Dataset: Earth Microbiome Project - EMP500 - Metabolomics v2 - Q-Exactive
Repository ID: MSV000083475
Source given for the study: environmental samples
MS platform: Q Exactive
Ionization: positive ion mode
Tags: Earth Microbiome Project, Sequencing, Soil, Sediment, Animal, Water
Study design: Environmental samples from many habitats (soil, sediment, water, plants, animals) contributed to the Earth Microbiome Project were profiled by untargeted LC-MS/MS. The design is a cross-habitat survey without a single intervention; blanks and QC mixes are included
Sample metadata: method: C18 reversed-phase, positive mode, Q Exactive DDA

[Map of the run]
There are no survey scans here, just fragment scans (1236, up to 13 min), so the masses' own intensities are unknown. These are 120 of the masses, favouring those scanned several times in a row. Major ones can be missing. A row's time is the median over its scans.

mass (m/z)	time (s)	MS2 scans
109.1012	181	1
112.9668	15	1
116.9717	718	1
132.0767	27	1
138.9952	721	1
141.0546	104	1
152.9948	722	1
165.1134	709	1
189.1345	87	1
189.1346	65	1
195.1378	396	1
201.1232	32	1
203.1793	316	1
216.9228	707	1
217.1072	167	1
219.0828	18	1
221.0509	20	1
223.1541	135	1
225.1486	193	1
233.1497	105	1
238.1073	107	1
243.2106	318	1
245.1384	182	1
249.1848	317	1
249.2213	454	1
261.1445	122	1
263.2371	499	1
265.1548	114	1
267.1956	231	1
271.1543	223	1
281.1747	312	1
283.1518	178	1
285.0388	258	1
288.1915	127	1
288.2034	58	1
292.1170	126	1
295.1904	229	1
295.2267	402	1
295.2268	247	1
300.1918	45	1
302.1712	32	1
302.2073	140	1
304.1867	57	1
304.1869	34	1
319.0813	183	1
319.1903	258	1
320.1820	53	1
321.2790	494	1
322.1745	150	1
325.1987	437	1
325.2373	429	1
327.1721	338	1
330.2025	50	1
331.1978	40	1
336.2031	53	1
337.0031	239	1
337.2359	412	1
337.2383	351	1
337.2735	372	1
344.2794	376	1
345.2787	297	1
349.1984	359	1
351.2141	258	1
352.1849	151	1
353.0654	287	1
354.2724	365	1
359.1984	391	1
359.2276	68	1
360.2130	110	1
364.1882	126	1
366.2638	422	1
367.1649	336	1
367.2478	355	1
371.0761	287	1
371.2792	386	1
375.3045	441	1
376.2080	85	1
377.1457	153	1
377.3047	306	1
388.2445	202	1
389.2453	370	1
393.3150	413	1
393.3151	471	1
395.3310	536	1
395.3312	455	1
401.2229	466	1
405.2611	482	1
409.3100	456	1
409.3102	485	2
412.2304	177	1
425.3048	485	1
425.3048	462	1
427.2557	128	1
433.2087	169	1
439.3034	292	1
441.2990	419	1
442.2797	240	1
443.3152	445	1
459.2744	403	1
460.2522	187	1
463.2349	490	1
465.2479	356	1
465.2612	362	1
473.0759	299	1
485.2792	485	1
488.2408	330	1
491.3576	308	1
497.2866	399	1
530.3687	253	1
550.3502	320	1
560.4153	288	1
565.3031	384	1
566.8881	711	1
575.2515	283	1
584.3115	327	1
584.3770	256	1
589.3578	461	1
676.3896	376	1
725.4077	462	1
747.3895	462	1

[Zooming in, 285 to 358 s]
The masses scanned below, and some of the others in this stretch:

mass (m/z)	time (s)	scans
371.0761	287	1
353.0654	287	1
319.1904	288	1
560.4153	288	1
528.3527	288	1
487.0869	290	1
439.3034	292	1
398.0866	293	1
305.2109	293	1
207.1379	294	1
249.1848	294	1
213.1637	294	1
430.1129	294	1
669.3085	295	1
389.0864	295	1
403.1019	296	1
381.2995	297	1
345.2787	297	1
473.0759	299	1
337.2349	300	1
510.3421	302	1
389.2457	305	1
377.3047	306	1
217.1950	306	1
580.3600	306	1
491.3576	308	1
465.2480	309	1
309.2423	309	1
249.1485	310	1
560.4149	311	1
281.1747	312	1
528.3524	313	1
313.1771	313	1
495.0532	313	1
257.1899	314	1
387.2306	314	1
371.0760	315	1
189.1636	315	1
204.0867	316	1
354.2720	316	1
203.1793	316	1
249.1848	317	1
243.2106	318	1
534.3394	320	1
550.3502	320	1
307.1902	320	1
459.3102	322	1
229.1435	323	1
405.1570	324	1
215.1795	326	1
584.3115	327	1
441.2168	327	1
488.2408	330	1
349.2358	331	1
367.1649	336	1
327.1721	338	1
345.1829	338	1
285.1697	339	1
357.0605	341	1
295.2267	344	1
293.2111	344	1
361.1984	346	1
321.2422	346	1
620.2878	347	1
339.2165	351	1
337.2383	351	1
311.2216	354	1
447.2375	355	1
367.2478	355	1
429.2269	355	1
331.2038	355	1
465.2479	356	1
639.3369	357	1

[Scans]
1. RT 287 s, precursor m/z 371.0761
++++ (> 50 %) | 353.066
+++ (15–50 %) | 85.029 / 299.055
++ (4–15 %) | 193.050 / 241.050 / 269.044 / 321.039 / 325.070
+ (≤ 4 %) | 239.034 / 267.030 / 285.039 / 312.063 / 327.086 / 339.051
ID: Ion formula C19H15O8+; adduct and structure open. Confidence 1.00.
Assigned peaks:
85.029 = C4H5O2+
193.050 = C10H9O4+
241.050 = C14H9O4+
269.044 = C15H9O5+
299.055 = C16H11O6+ (C3H4O2 lost)
325.070 = C18H13O6+ (CH2O2 lost)
353.066 = C19H13O7+ (H2O lost)

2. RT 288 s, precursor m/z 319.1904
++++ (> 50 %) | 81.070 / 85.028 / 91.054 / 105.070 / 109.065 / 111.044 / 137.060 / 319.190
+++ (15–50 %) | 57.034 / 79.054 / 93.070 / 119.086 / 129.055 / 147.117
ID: Ion formula C19H27O4+; adduct and structure open. Confidence 0.99.
Assigned peaks:
57.034 = C3H5O+
79.054 = C6H7+
81.070 = C6H9+
85.028 = C4H5O2+
91.054 = C7H7+
93.070 = C7H9+
105.070 = C8H9+
109.065 = C7H9O+
111.044 = C6H7O2+
119.086 = C9H11+
129.055 = C6H9O3+
137.060 = C8H9O2+
147.117 = C11H15+
319.190 = C19H27O4+ precursor

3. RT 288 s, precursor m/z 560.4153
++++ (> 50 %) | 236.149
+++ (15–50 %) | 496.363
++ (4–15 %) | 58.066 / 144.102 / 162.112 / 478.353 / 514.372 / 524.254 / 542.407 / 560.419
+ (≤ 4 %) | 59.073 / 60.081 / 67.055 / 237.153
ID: Formula C30H57NO8 ([M+H]+), rings plus double bonds: 3. No structure assigned.
Assigned peaks:
58.066 = C3H8N+
144.102 = C7H14NO2+
162.112 = C7H16NO3+
236.149 = C10H22NO5+
478.353 = C28H48NO5+
496.363 = C28H50NO6+
560.419 = C30H58NO8+ precursor

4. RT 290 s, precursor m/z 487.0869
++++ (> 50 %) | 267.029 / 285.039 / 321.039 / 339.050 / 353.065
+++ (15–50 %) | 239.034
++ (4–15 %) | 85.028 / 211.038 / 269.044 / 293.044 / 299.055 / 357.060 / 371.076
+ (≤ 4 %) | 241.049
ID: Ion formula C23H19O12+; adduct and structure open. Confidence 0.95. Likely class: Depsides and depsidones.
Assigned peaks:
85.028 = C4H5O2+
211.038 = C13H7O3+
269.044 = C15H9O5+
285.039 = C15H9O6+
293.044 = C17H9O5+
299.055 = C16H11O6+
339.050 = C18H11O7+
353.065 = C19H13O7+
357.060 = C18H13O8+
371.076 = C19H15O8+

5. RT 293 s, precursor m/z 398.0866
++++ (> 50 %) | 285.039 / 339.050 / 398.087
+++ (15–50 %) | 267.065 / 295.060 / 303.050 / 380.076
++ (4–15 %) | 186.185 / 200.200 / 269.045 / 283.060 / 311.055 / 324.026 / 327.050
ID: Ion formula C20H16NO8+; adduct and structure open. Confidence 0.95.
Assigned peaks:
267.065 = C16H11O4+
269.045 = C15H9O5+
283.060 = C16H11O5+
285.039 = C15H9O6+
295.060 = C17H11O5+
303.050 = C15H11O7+ (C5H5NO lost)
311.055 = C17H11O6+ (C3H5NO2 lost)
327.050 = C17H11O7+ (C3H5NO lost)
339.050 = C18H11O7+ (C2H5NO lost)
380.076 = C20H14NO7+ (H2O lost)
398.087 = C20H16NO8+ precursor

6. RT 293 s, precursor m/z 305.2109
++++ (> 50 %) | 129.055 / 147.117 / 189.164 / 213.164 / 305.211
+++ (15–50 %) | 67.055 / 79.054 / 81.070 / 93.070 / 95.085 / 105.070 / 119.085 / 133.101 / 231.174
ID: Ion formula C19H29O3+; adduct and structure open. Confidence 0.99.
Assigned peaks:
67.055 = C5H7+
79.054 = C6H7+
81.070 = C6H9+
93.070 = C7H9+
95.085 = C7H11+
105.070 = C8H9+
119.085 = C9H11+
129.055 = C6H9O3+
147.117 = C11H15+
189.164 = C14H21+
213.164 = C16H21+ (C3H8O3 lost)
231.174 = C16H23O+ (C3H6O2 lost)
305.211 = C19H29O3+ precursor

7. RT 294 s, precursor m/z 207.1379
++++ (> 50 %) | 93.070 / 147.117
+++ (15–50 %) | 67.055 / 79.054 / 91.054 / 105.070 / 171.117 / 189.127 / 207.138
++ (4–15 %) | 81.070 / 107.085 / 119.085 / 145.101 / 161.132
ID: Ion formula C13H19O2+; adduct and structure open. Confidence 1.00.
Assigned peaks:
67.055 = C5H7+
79.054 = C6H7+
81.070 = C6H9+
91.054 = C7H7+
93.070 = C7H9+
105.070 = C8H9+
107.085 = C8H11+
119.085 = C9H11+ (C4H8O2 lost)
145.101 = C11H13+ (C2H6O2 lost)
147.117 = C11H15+ (C2H4O2 lost)
161.132 = C12H17+ (CH2O2 lost)
171.117 = C13H15+ (2 H2O lost)
189.127 = C13H17O+ (H2O lost)
207.138 = C13H19O2+ precursor

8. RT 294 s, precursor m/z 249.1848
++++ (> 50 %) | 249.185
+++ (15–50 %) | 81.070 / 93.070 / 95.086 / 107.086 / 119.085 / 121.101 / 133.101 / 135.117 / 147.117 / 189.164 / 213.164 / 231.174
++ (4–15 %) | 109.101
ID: Ion formula C16H25O2+; adduct and structure open. Confidence 1.00.
Assigned peaks:
81.070 = C6H9+
93.070 = C7H9+
95.086 = C7H11+
107.086 = C8H11+
109.101 = C8H13+
119.085 = C9H11+
147.117 = C11H15+
189.164 = C14H21+ (C2H4O2 lost)
213.164 = C16H21+ (2 H2O lost)
231.174 = C16H23O+ (H2O lost)
249.185 = C16H25O2+ precursor

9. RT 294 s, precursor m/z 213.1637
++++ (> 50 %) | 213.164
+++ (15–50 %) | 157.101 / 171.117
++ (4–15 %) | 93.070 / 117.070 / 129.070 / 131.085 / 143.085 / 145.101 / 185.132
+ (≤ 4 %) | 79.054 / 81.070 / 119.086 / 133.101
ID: Ion formula C16H21+; adduct and structure open. Confidence 1.00.
Assigned peaks:
79.054 = C6H7+
81.070 = C6H9+
93.070 = C7H9+
117.070 = C9H9+ (C7H12 lost)
119.086 = C9H11+ (C7H10 lost)
129.070 = C10H9+ (C6H12 lost)
131.085 = C10H11+ (C6H10 lost)
143.085 = C11H11+ (C5H10 lost)
145.101 = C11H13+ (C5H8 lost)
157.101 = C12H13+ (C4H8 lost)
171.117 = C13H15+ (C3H6 lost)
185.132 = C14H17+ (C2H4 lost)
213.164 = C16H21+ precursor

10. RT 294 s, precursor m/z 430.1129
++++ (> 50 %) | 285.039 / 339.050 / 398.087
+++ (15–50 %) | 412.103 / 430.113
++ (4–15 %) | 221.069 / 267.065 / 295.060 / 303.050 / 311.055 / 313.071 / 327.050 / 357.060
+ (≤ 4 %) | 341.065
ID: Ion formula C21H20NO9+; adduct and structure open. Confidence 0.98. Likely class: Depsides and depsidones.
Assigned peaks:
267.065 = C16H11O4+
285.039 = C15H9O6+
295.060 = C17H11O5+
303.050 = C15H11O7+
311.055 = C17H11O6+
313.071 = C17H13O6+
327.050 = C17H11O7+
339.050 = C18H11O7+ (C3H9NO2 lost)
357.060 = C18H13O8+ (C3H7NO lost)
398.087 = C20H16NO8+ (CH4O lost)
412.103 = C21H18NO8+ (H2O lost)
430.113 = C21H20NO9+ precursor

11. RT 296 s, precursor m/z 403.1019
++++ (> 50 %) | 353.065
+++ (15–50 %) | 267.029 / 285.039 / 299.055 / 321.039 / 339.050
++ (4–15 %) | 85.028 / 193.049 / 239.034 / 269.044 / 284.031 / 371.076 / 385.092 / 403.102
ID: C20H19O9+; most likely C20H18O9 as [M+H]+. No structure assigned. Confidence 0.71.
Assigned peaks:
85.028 = C4H5O2+
193.049 = C10H9O4+
269.044 = C15H9O5+
285.039 = C15H9O6+
299.055 = C16H11O6+
339.050 = C18H11O7+
353.065 = C19H13O7+
371.076 = C19H15O8+ (CH4O lost)
385.092 = C20H17O8+ (H2O lost)
403.102 = C20H19O9+ precursor

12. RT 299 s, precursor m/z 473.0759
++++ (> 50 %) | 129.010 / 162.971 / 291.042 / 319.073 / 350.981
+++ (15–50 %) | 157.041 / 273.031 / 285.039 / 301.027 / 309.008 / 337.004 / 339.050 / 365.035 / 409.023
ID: No confident match or formula.

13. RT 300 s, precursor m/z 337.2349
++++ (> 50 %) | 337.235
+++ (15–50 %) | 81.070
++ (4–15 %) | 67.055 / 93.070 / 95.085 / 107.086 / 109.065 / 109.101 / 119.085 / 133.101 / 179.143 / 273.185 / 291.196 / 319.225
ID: Ion formula C18H34NaO4+; adduct and structure open. This ion alone may not settle the call. Confidence 0.93.
Assigned peaks:
67.055 = C5H7+
81.070 = C6H9+
93.070 = C7H9+
95.085 = C7H11+
107.086 = C8H11+
109.065 = C7H9O+
109.101 = C8H13+
119.085 = C9H11+
179.143 = C12H19O+
319.225 = C18H32NaO3+ (H2O lost)
337.235 = C18H34NaO4+ precursor

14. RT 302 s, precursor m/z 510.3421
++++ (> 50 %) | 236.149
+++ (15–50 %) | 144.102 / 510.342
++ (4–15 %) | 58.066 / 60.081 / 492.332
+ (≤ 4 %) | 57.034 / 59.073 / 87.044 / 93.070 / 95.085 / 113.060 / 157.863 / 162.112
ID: Ion formula C28H48NO7+; adduct and structure open. Confidence 0.96.
Assigned peaks:
58.066 = C3H8N+
60.081 = C3H10N+
144.102 = C7H14NO2+
236.149 = C10H22NO5+
492.332 = C28H46NO6+ (H2O lost)
510.342 = C28H48NO7+ precursor

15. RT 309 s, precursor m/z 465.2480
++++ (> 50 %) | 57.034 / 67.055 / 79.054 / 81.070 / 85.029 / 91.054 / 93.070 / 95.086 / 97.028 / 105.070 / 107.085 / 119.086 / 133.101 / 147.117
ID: C25H37O8+; most likely C25H36O8 as [M+H]+. No structure assigned. Confidence 0.75.
Assigned peaks:
57.034 = C3H5O+
67.055 = C5H7+
79.054 = C6H7+
81.070 = C6H9+
85.029 = C4H5O2+
91.054 = C7H7+
93.070 = C7H9+
95.086 = C7H11+
97.028 = C5H5O2+
105.070 = C8H9+
107.085 = C8H11+
119.086 = C9H11+
147.117 = C11H15+

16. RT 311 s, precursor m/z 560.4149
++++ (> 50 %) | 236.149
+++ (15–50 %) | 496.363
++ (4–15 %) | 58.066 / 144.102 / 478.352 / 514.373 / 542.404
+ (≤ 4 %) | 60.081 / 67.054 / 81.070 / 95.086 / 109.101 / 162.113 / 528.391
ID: Formula C30H57NO8 ([M+H]+), rings plus double bonds: 3. No structure assigned.
Assigned peaks:
58.066 = C3H8N+
144.102 = C7H14NO2+
236.149 = C10H22NO5+
478.352 = C28H48NO5+
496.363 = C28H50NO6+
514.373 = C28H52NO7+ (C2H6O lost)
542.404 = C30H56NO7+ (H2O lost)

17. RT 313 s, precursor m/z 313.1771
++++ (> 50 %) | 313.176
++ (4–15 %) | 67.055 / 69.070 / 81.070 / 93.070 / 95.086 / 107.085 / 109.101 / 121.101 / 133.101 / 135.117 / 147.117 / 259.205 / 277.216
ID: Fragments with one fitting formula: 147.117 C11H15+, 109.101 C8H13+, 107.085 C8H11+, 95.086 C7H11+, 93.070 C7H9+, 81.070 C6H9+, 69.070 C5H9+, 67.055 C5H7+.

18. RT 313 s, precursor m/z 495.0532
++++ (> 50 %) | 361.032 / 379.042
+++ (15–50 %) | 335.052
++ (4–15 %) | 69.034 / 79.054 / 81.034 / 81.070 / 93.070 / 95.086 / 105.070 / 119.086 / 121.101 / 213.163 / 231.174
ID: Tentative formulas, best first: C22H16NaO12+, score 0.61. Top candidate: [M+Na]+ of C22H16O12. Assuming C22H16NaO12+: fragments: 379.042 C18H12NaO8+, 361.032 C18H10NaO7+, 335.052 C17H12NaO6+, 105.070 C8H9+, 93.070 C7H9+, 81.070 C6H9+, 81.034 C5H5O+, 79.054 C6H7+, 69.034 C4H5O+.

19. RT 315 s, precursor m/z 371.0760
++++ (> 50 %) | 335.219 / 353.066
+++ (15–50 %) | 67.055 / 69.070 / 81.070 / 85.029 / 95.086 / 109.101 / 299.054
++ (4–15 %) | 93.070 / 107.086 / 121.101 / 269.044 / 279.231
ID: C19H15O8+; most likely C19H14O8 as [M+H]+. No structure assigned. Confidence 0.70.
Assigned peaks:
67.055 = C5H7+
85.029 = C4H5O2+
93.070 = C7H9+
269.044 = C15H9O5+
299.054 = C16H11O6+ (C3H4O2 lost)
353.066 = C19H13O7+ (H2O lost)

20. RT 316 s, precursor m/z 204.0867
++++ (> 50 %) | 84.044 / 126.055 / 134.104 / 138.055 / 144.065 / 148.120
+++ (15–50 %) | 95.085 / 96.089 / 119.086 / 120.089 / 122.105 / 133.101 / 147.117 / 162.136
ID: Ion formula C8H14NO5+; adduct and structure open.

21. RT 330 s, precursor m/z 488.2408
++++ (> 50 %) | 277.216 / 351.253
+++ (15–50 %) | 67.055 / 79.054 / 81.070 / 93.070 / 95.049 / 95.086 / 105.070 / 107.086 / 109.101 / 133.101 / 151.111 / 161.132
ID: Tentative formulas, best first: C23H39NO8P+, score 0.69. Assuming C23H39NO8P+: assigned product ions: 351.253 C21H35O4+, 277.216 C18H29O2+, 161.132 C12H17+, 151.111 C10H15O+, 109.101 C8H13+, 107.086 C8H11+, 105.070 C8H9+, 95.086 C7H11+, 95.049 C6H7O+, 93.070 C7H9+, 81.070 C6H9+, 79.054 C6H7+, 67.055 C5H7+.

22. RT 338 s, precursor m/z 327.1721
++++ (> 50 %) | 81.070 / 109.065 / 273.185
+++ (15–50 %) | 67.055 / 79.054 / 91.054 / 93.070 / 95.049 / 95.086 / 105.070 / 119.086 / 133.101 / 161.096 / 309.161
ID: Precursor ion composition C18H28ClO3+; no structure assigned.
Assigned peaks:
67.055 = C5H7+
79.054 = C6H7+
81.070 = C6H9+
91.054 = C7H7+
93.070 = C7H9+
95.049 = C6H7O+
95.086 = C7H11+
105.070 = C8H9+
109.065 = C7H9O+
119.086 = C9H11+
161.096 = C11H13O+
273.185 = C18H25O2+
309.161 = C18H26ClO2+ (H2O lost)

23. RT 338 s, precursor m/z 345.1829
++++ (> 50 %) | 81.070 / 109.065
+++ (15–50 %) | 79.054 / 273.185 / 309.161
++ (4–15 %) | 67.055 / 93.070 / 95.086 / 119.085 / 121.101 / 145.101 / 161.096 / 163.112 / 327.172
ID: Losses from the precursor: 2 H2O to 309.161. Fragments with one fitting formula: 163.112 C11H15O+, 145.101 C11H13+, 119.085 C9H11+, 109.065 C7H9O+, 95.086 C7H11+, 93.070 C7H9+, 81.070 C6H9+, 79.054 C6H7+, 67.055 C5H7+.

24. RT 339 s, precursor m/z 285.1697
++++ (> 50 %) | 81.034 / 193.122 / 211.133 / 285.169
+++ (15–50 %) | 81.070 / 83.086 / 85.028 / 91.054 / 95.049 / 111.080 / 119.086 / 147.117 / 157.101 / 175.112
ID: Ion formula C15H25O5+; adduct and structure open. Confidence 1.00. Likely class: Fatty Acyls.
Assigned peaks:
81.034 = C5H5O+
81.070 = C6H9+
83.086 = C6H11+
85.028 = C4H5O2+
91.054 = C7H7+
95.049 = C6H7O+
111.080 = C7H11O+
119.086 = C9H11+
147.117 = C11H15+
157.101 = C12H13+
175.112 = C12H15O+
193.122 = C12H17O2+ (C3H8O3 lost)
211.133 = C12H19O3+ (C3H6O2 lost)
285.169 = C15H25O5+ precursor

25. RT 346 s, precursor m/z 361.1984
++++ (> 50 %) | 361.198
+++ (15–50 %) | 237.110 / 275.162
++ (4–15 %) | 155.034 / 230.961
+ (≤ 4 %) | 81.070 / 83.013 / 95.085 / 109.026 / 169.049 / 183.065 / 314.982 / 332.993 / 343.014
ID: C19H30NaO5+; most likely C19H30O5 as [M+Na]+. No structure assigned. Confidence 0.91.
Assigned peaks:
83.013 = C4H3O2+
155.034 = C7H7O4+
183.065 = C9H11O4+
237.110 = C11H18NaO4+
275.162 = C15H24NaO3+ (C4H6O2 lost)
361.198 = C19H30NaO5+ precursor

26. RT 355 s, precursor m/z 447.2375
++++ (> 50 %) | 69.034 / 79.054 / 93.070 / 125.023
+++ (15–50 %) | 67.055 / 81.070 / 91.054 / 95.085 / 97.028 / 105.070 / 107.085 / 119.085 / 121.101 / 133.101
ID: Ion formula C25H35O7+; adduct and structure open. Confidence 1.00.
Assigned peaks:
67.055 = C5H7+
69.034 = C4H5O+
79.054 = C6H7+
81.070 = C6H9+
91.054 = C7H7+
93.070 = C7H9+
95.085 = C7H11+
97.028 = C5H5O2+
105.070 = C8H9+
107.085 = C8H11+
119.085 = C9H11+
125.023 = C6H5O3+

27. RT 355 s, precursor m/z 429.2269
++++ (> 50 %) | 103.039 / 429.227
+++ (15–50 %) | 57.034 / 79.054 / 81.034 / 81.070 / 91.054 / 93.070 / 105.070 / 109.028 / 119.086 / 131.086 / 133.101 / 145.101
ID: Ion formula C25H33O6+; adduct and structure open. Confidence 0.98.
Assigned peaks:
57.034 = C3H5O+
79.054 = C6H7+
81.034 = C5H5O+
81.070 = C6H9+
91.054 = C7H7+
93.070 = C7H9+
103.039 = C4H7O3+
105.070 = C8H9+
109.028 = C6H5O2+
119.086 = C9H11+
131.086 = C10H11+
145.101 = C11H13+
429.227 = C25H33O6+ precursor

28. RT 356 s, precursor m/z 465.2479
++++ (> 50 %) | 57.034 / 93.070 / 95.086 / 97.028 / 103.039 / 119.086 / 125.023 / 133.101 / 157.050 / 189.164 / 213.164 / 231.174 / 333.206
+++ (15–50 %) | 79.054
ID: Ion formula C25H37O8+; adduct and structure open. Confidence 1.00.
Assigned peaks:
57.034 = C3H5O+
79.054 = C6H7+
93.070 = C7H9+
95.086 = C7H11+
97.028 = C5H5O2+
103.039 = C4H7O3+
119.086 = C9H11+
125.023 = C6H5O3+
157.050 = C7H9O4+
189.164 = C14H21+
213.164 = C16H21+
231.174 = C16H23O+
333.206 = C20H29O4+

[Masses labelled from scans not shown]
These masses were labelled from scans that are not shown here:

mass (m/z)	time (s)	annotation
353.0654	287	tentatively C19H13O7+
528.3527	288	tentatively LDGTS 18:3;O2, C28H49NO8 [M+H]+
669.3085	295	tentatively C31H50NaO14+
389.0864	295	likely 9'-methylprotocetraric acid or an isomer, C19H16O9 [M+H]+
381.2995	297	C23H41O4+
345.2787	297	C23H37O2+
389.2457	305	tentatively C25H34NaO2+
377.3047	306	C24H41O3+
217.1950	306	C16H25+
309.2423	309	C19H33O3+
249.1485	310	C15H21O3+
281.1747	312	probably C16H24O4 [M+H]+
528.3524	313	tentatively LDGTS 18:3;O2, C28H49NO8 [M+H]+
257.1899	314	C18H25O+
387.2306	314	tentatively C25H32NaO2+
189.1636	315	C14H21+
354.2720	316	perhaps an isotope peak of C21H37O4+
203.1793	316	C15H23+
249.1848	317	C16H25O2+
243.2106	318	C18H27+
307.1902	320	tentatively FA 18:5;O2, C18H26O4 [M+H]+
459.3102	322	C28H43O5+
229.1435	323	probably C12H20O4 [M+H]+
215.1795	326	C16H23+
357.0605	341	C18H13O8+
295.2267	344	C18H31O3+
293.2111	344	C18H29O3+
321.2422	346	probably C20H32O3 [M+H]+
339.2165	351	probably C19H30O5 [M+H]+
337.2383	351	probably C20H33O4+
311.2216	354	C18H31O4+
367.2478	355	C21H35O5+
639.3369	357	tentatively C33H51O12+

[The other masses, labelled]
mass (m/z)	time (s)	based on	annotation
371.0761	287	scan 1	C19H15O8+
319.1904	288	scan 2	C19H27O4+
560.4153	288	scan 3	probably C30H57NO8 [M+H]+
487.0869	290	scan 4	C23H19O12+
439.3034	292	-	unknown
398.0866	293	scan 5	C20H16NO8+
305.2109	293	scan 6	C19H29O3+
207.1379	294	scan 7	C13H19O2+
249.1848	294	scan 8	C16H25O2+
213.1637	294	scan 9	C16H21+
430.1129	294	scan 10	C21H20NO9+
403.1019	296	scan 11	probably C20H18O9 [M+H]+
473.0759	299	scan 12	unknown
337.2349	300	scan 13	probably C18H34NaO4+
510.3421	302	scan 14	C28H48NO7+
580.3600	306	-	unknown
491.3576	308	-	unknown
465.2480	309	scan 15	probably C25H36O8 [M+H]+
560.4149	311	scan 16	probably C30H57NO8 [M+H]+
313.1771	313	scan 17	unknown
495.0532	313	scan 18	unknown
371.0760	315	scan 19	probably C19H14O8 [M+H]+
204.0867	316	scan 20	probably C8H14NO5+
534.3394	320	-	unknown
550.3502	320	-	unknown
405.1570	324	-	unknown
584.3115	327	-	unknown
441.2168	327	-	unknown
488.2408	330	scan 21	unknown
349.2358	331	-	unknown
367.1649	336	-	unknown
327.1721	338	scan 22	C18H28ClO3+
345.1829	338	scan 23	unknown
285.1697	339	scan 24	C15H25O5+
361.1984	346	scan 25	probably C19H30O5 [M+Na]+
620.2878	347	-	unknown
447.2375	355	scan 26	C25H35O7+
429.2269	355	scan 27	C25H33O6+
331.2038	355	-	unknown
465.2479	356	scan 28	C25H37O8+